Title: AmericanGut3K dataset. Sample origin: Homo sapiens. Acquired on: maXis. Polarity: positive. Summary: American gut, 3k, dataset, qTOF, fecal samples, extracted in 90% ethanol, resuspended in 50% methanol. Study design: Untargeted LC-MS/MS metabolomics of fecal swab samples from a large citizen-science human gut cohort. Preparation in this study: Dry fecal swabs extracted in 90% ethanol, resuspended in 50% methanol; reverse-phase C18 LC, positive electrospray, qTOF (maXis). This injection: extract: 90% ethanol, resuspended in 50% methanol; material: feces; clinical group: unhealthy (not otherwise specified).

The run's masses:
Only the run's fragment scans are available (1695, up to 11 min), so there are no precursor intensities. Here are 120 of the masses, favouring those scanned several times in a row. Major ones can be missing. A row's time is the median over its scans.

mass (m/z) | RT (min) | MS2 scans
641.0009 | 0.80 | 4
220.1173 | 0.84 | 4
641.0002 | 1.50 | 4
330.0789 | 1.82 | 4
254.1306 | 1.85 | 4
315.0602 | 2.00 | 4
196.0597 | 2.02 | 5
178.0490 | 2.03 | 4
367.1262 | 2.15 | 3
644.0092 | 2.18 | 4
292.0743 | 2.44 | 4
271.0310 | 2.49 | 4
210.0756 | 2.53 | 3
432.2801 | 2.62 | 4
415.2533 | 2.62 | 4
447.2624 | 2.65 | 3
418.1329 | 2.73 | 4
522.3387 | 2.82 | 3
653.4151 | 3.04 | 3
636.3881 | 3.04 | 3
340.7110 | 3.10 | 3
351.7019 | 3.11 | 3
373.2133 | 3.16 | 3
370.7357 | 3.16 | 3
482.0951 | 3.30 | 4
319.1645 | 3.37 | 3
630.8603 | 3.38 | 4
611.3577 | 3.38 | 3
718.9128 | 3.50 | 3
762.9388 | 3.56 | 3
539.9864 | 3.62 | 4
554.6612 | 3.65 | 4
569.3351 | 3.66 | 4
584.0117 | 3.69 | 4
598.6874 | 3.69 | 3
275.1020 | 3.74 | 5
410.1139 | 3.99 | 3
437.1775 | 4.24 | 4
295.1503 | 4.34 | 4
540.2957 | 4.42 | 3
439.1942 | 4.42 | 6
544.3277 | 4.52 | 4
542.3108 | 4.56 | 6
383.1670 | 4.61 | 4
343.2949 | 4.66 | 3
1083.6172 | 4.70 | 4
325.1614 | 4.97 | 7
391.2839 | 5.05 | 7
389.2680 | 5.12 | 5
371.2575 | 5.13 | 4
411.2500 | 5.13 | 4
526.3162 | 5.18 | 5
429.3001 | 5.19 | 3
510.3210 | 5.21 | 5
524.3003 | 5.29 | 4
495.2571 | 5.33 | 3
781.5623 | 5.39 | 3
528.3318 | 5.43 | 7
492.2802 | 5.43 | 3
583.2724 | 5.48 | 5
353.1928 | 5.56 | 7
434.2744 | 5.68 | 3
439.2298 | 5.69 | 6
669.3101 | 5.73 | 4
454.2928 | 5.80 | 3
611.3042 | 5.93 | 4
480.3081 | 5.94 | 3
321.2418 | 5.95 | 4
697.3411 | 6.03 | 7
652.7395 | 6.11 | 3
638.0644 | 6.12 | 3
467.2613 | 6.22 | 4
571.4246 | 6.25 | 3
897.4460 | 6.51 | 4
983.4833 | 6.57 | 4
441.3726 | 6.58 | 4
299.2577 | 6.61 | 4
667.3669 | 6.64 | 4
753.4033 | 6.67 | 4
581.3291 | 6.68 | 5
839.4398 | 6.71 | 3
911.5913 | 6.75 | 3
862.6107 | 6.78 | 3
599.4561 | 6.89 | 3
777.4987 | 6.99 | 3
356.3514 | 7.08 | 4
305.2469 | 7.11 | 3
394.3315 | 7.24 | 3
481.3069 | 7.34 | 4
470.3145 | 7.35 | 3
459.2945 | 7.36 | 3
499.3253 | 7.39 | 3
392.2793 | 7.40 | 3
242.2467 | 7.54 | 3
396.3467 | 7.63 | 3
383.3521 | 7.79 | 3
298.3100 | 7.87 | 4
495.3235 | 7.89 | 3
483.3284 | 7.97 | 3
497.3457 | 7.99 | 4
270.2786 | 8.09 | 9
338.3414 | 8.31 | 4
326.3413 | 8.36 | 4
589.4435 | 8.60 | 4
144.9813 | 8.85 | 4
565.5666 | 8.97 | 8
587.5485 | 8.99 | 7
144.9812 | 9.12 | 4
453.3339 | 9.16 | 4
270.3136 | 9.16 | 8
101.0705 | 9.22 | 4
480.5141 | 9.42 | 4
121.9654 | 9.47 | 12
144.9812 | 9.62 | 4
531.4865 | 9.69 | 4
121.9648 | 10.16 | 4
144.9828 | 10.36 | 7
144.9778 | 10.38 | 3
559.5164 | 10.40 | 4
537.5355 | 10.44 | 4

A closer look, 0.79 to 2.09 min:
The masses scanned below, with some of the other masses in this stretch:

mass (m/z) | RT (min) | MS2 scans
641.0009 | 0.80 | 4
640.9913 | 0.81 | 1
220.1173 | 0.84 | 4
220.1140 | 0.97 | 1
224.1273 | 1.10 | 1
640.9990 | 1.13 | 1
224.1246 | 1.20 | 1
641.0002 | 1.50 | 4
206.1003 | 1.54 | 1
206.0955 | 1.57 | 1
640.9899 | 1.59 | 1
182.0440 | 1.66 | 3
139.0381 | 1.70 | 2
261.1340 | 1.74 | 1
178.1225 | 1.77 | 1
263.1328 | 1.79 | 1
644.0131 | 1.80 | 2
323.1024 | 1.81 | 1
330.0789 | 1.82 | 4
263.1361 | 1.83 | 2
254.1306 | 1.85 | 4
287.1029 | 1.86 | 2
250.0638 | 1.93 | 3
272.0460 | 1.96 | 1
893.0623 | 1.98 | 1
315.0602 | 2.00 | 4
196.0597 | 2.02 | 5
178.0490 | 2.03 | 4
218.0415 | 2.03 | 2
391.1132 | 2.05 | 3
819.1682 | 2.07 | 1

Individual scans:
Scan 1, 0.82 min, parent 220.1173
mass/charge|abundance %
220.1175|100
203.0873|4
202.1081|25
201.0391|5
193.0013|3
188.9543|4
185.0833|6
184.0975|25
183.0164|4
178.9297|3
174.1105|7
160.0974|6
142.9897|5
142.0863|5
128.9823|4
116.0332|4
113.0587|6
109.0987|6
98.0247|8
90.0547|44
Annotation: Composition C9H18NO5+; not identified further. This scan alone may not settle the call.

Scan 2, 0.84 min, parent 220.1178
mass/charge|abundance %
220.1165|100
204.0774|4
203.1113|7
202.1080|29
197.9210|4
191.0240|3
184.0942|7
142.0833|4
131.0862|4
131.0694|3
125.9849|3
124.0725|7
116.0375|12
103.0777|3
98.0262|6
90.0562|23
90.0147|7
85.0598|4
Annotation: Composition C9H18NO5+; not identified further. This scan alone may not settle the call.

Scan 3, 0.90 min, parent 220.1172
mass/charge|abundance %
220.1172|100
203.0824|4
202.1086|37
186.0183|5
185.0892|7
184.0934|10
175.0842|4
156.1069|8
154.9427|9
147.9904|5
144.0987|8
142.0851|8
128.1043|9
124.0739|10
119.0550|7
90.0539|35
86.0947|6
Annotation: Composition C9H18NO5+; not identified further.

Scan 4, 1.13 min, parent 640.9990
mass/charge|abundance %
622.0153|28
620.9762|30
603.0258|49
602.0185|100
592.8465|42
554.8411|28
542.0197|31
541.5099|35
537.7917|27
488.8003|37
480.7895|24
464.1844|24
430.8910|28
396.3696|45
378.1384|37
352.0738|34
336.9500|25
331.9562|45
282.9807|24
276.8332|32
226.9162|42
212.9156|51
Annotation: Reads as inorganic or metal-containing ion. Estimated probability 0.65.

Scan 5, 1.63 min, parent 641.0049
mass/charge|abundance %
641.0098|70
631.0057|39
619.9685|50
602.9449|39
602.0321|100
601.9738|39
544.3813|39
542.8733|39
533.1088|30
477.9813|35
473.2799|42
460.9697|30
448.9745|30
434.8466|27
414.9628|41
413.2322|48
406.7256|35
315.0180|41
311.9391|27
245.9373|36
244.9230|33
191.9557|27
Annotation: Reads as inorganic or metal-containing ion. Estimated probability 0.65.

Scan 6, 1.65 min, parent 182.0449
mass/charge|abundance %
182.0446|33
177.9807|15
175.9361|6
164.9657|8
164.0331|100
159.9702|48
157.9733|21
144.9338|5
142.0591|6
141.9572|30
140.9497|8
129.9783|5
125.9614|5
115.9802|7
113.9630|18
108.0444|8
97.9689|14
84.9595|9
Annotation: C8H8NO4+; most likely C8H7NO4 as [M+H]+. No structure assigned.

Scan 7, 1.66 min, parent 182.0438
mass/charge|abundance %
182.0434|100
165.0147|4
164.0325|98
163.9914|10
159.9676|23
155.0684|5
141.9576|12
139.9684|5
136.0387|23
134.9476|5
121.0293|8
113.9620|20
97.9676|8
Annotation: C8H8NO4+; most likely C8H7NO4 as [M+H]+. No structure assigned.

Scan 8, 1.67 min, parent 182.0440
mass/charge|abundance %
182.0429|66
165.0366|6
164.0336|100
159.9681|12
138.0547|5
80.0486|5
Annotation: C8H8NO4+; most likely C8H7NO4 as [M+H]+. No structure assigned. Estimated probability 0.96.
Peaks:
80.0486: C5H6N+
138.0547: C7H8NO2+ (loss of CO2)
164.0336: C8H6NO3+ (loss of H2O)
182.0429: precursor

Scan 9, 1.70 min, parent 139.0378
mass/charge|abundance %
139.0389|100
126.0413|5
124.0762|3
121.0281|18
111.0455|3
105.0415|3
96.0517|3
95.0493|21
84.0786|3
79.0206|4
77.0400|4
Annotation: C7H7O3+; most likely C7H6O3 as [M+H]+. No structure assigned. This scan alone may not settle the call. Estimated probability 0.92.
Peaks:
95.0493: C6H7O+ (loss of CO2)
121.0281: C7H5O2+ (loss of H2O)
139.0389: precursor
Candidates for C7H6O3 [M+H]+, with the chance of each:
0.31 4-Hydroxybenzoic acid, O=C(O)c1ccc(O)cc1
0.09 Salicylic acid, O=C(O)c1ccccc1O
0.60 something else

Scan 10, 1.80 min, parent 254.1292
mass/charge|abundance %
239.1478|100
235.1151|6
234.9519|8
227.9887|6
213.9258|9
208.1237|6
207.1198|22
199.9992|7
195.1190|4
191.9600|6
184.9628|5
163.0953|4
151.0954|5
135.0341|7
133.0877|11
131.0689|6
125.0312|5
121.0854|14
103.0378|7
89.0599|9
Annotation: No annotation.

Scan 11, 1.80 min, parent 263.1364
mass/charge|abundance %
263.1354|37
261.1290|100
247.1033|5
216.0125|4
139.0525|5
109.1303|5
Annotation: Ion formula probably C12H20N2NaO3+. Another ion of the same compound would help confirm this.

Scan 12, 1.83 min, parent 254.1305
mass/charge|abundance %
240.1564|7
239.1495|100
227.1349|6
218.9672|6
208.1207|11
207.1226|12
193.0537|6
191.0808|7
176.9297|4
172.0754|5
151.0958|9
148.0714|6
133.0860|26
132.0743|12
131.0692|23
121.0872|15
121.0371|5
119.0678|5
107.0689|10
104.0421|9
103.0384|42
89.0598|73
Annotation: No confident match or formula.

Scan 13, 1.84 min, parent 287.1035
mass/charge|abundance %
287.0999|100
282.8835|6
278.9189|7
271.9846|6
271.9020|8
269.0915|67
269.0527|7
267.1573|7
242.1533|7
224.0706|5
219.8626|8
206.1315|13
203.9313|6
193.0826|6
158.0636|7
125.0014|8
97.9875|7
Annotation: Tentative formulas, best first: C15H15N2O4+, score 0.16. Precursor loses H2O to 269.0915.

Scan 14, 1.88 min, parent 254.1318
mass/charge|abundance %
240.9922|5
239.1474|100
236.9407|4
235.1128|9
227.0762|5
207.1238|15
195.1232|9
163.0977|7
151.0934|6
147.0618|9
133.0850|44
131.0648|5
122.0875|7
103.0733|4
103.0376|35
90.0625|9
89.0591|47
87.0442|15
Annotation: No annotation.

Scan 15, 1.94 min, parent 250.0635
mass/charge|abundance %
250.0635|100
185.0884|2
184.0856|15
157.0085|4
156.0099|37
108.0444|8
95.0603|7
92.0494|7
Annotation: [M+H]+ of Sulfapyridine (C11H11N3O2S); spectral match. Nc1ccc(S(=O)(=O)Nc2ccccn2)cc1.
Peaks:
92.0494: C6H6N+
95.0603: C5H7N2+
108.0444: C6H6NO+
156.0099: C6H6NO2S+ (loss of C5H6N2)
184.0856: C11H10N3+ (loss of H2O2S)
250.0635: precursor

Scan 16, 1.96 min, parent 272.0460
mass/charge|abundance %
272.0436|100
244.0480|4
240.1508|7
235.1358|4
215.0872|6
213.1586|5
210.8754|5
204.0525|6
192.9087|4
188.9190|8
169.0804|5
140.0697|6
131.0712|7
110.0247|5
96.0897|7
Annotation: Appears at about the same time as scan 15, and together they fit one molecule, C11H11N3O2S, as [M+H]+ there and [M+Na]+ here. That would make the ion C11H11N3NaO2S+.

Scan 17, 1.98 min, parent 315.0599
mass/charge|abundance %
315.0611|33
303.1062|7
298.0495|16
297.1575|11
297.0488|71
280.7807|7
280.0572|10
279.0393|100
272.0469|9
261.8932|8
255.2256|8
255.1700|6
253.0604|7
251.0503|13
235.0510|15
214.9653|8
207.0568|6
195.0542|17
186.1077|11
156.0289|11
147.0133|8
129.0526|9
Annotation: Ion formula probably C15H11N2O6+. This scan alone may not settle the call. Estimated probability 0.81.
Peaks:
156.0289: C6H6NO4+
195.0542: C12H7N2O+
253.0604: C14H9N2O3+ (loss of CH2O3)
297.0488: C15H9N2O5+ (loss of H2O)
315.0611: precursor

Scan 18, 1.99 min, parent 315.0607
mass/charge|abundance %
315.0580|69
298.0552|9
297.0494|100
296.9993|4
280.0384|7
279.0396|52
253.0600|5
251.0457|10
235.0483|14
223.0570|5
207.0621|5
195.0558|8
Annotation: Ion formula probably C15H11N2O6+. This scan alone may not settle the call. Estimated probability 0.81.
Peaks:
253.0600: C14H9N2O3+ (loss of CH2O3)
297.0494: C15H9N2O5+ (loss of H2O)
315.0580: precursor

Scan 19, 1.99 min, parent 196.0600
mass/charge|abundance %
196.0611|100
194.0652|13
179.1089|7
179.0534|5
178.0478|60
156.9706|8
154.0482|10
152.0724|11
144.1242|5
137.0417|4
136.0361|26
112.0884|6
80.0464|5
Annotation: Composition C9H10NO4+; not identified further. This scan alone may not settle the call.

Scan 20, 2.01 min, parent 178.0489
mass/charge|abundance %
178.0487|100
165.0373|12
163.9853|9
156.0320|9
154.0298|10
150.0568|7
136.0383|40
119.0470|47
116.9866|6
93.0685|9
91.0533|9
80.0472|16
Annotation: Composition C9H8NO3+; not identified further. This scan alone may not settle the call.

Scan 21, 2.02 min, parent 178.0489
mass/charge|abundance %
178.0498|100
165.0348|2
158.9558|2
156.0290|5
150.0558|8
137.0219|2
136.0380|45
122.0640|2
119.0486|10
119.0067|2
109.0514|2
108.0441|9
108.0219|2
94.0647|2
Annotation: Tentatively N-Acetyl Mesalazine, CC(=O)Nc1ccc(O)c(C(=O)O)c1 (C9H9NO4, [M+H-H2O]+). Estimated probability 0.63.
Peaks:
94.0647: C6H8N+ (loss of C3O3)
108.0441: C6H6NO+ (loss of C3H2O2)
119.0486: C8H7O+ (loss of CHNO2)
136.0380: C7H6NO2+ (loss of C2H2O)
137.0219: C7H5O3+ (loss of C2H3N)
178.0498: precursor
Candidates for C9H9NO4 [M+H-H2O]+, with the chance of each:
0.63 N-Acetyl Mesalazine, CC(=O)Nc1ccc(O)c(C(=O)O)c1
0.37 something else

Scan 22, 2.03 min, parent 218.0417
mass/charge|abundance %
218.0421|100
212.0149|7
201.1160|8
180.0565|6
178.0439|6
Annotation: Composition C9H9NNaO4+; not identified further. Another ion of the same compound would help confirm this.

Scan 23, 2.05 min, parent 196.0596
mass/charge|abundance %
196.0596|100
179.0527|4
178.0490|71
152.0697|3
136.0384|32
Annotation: Composition C9H10NO4+; not identified further. Estimated probability 1.00.
Peaks:
136.0384: C7H6NO2+ (loss of C2H4O2)
152.0697: C8H10NO2+ (loss of CO2)
178.0490: C9H8NO3+ (loss of H2O)
196.0596: precursor

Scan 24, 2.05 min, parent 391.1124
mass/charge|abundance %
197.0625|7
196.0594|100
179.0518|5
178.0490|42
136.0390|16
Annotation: Comes out with scan 21, and the two masses fit one molecule, C9H9NO4, as [M+H-H2O]+ there and [2M+H]+ here. The ion is then C18H19N2O8+.
Peaks:
136.0390: C7H6NO2+
178.0490: C9H8NO3+
196.0594: C9H10NO4+

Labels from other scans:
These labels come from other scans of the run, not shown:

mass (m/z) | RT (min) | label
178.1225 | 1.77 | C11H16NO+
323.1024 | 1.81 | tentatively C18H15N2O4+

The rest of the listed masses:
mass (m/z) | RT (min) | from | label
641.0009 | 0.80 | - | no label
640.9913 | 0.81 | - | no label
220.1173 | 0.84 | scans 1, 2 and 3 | probably C9H18NO5+
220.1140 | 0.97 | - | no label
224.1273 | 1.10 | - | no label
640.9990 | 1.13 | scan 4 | probably an inorganic or metal-containing ion
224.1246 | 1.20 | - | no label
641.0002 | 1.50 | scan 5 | probably an inorganic or metal-containing ion
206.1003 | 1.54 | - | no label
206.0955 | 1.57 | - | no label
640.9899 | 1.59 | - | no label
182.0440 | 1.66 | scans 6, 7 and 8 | probably C8H7NO4 [M+H]+
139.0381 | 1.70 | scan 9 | probably C7H6O3 [M+H]+
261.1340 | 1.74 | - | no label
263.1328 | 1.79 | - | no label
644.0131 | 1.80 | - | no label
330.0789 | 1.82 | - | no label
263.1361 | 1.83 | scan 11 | tentatively C12H20N2NaO3+
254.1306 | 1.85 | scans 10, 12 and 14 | no label
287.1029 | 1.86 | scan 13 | no label
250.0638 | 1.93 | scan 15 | putatively Sulfapyridine, C11H11N3O2S [M+H]+, often an added standard
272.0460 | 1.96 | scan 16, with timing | probably [M+Na]+ of the molecule that gives 250.0638 (putatively Sulfapyridine), often an added standard
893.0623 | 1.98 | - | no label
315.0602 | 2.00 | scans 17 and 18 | tentatively C15H11N2O6+
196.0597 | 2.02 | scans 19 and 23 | probably C9H10NO4+
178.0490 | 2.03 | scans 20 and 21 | tentatively N-Acetyl Mesalazine, C9H9NO4 [M+H-H2O]+
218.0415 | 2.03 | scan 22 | probably C9H9NNaO4+
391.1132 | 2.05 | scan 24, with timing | probably [2M+H]+ of the molecule that gives 178.0490 (tentatively N-Acetyl Mesalazine)
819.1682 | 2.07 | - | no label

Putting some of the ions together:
- At 1.93 min, 2 masses probably come from one molecule, putatively Sulfapyridine (C11H11N3O2S), often an added standard: 250.0638 [M+H]+ and 272.0460 [M+Na]+.
- At 2.03 min, 2 masses probably come from one molecule, tentatively N-Acetyl Mesalazine (C9H9NO4): 178.0490 [M+H-H2O]+ and 391.1132 [2M+H]+.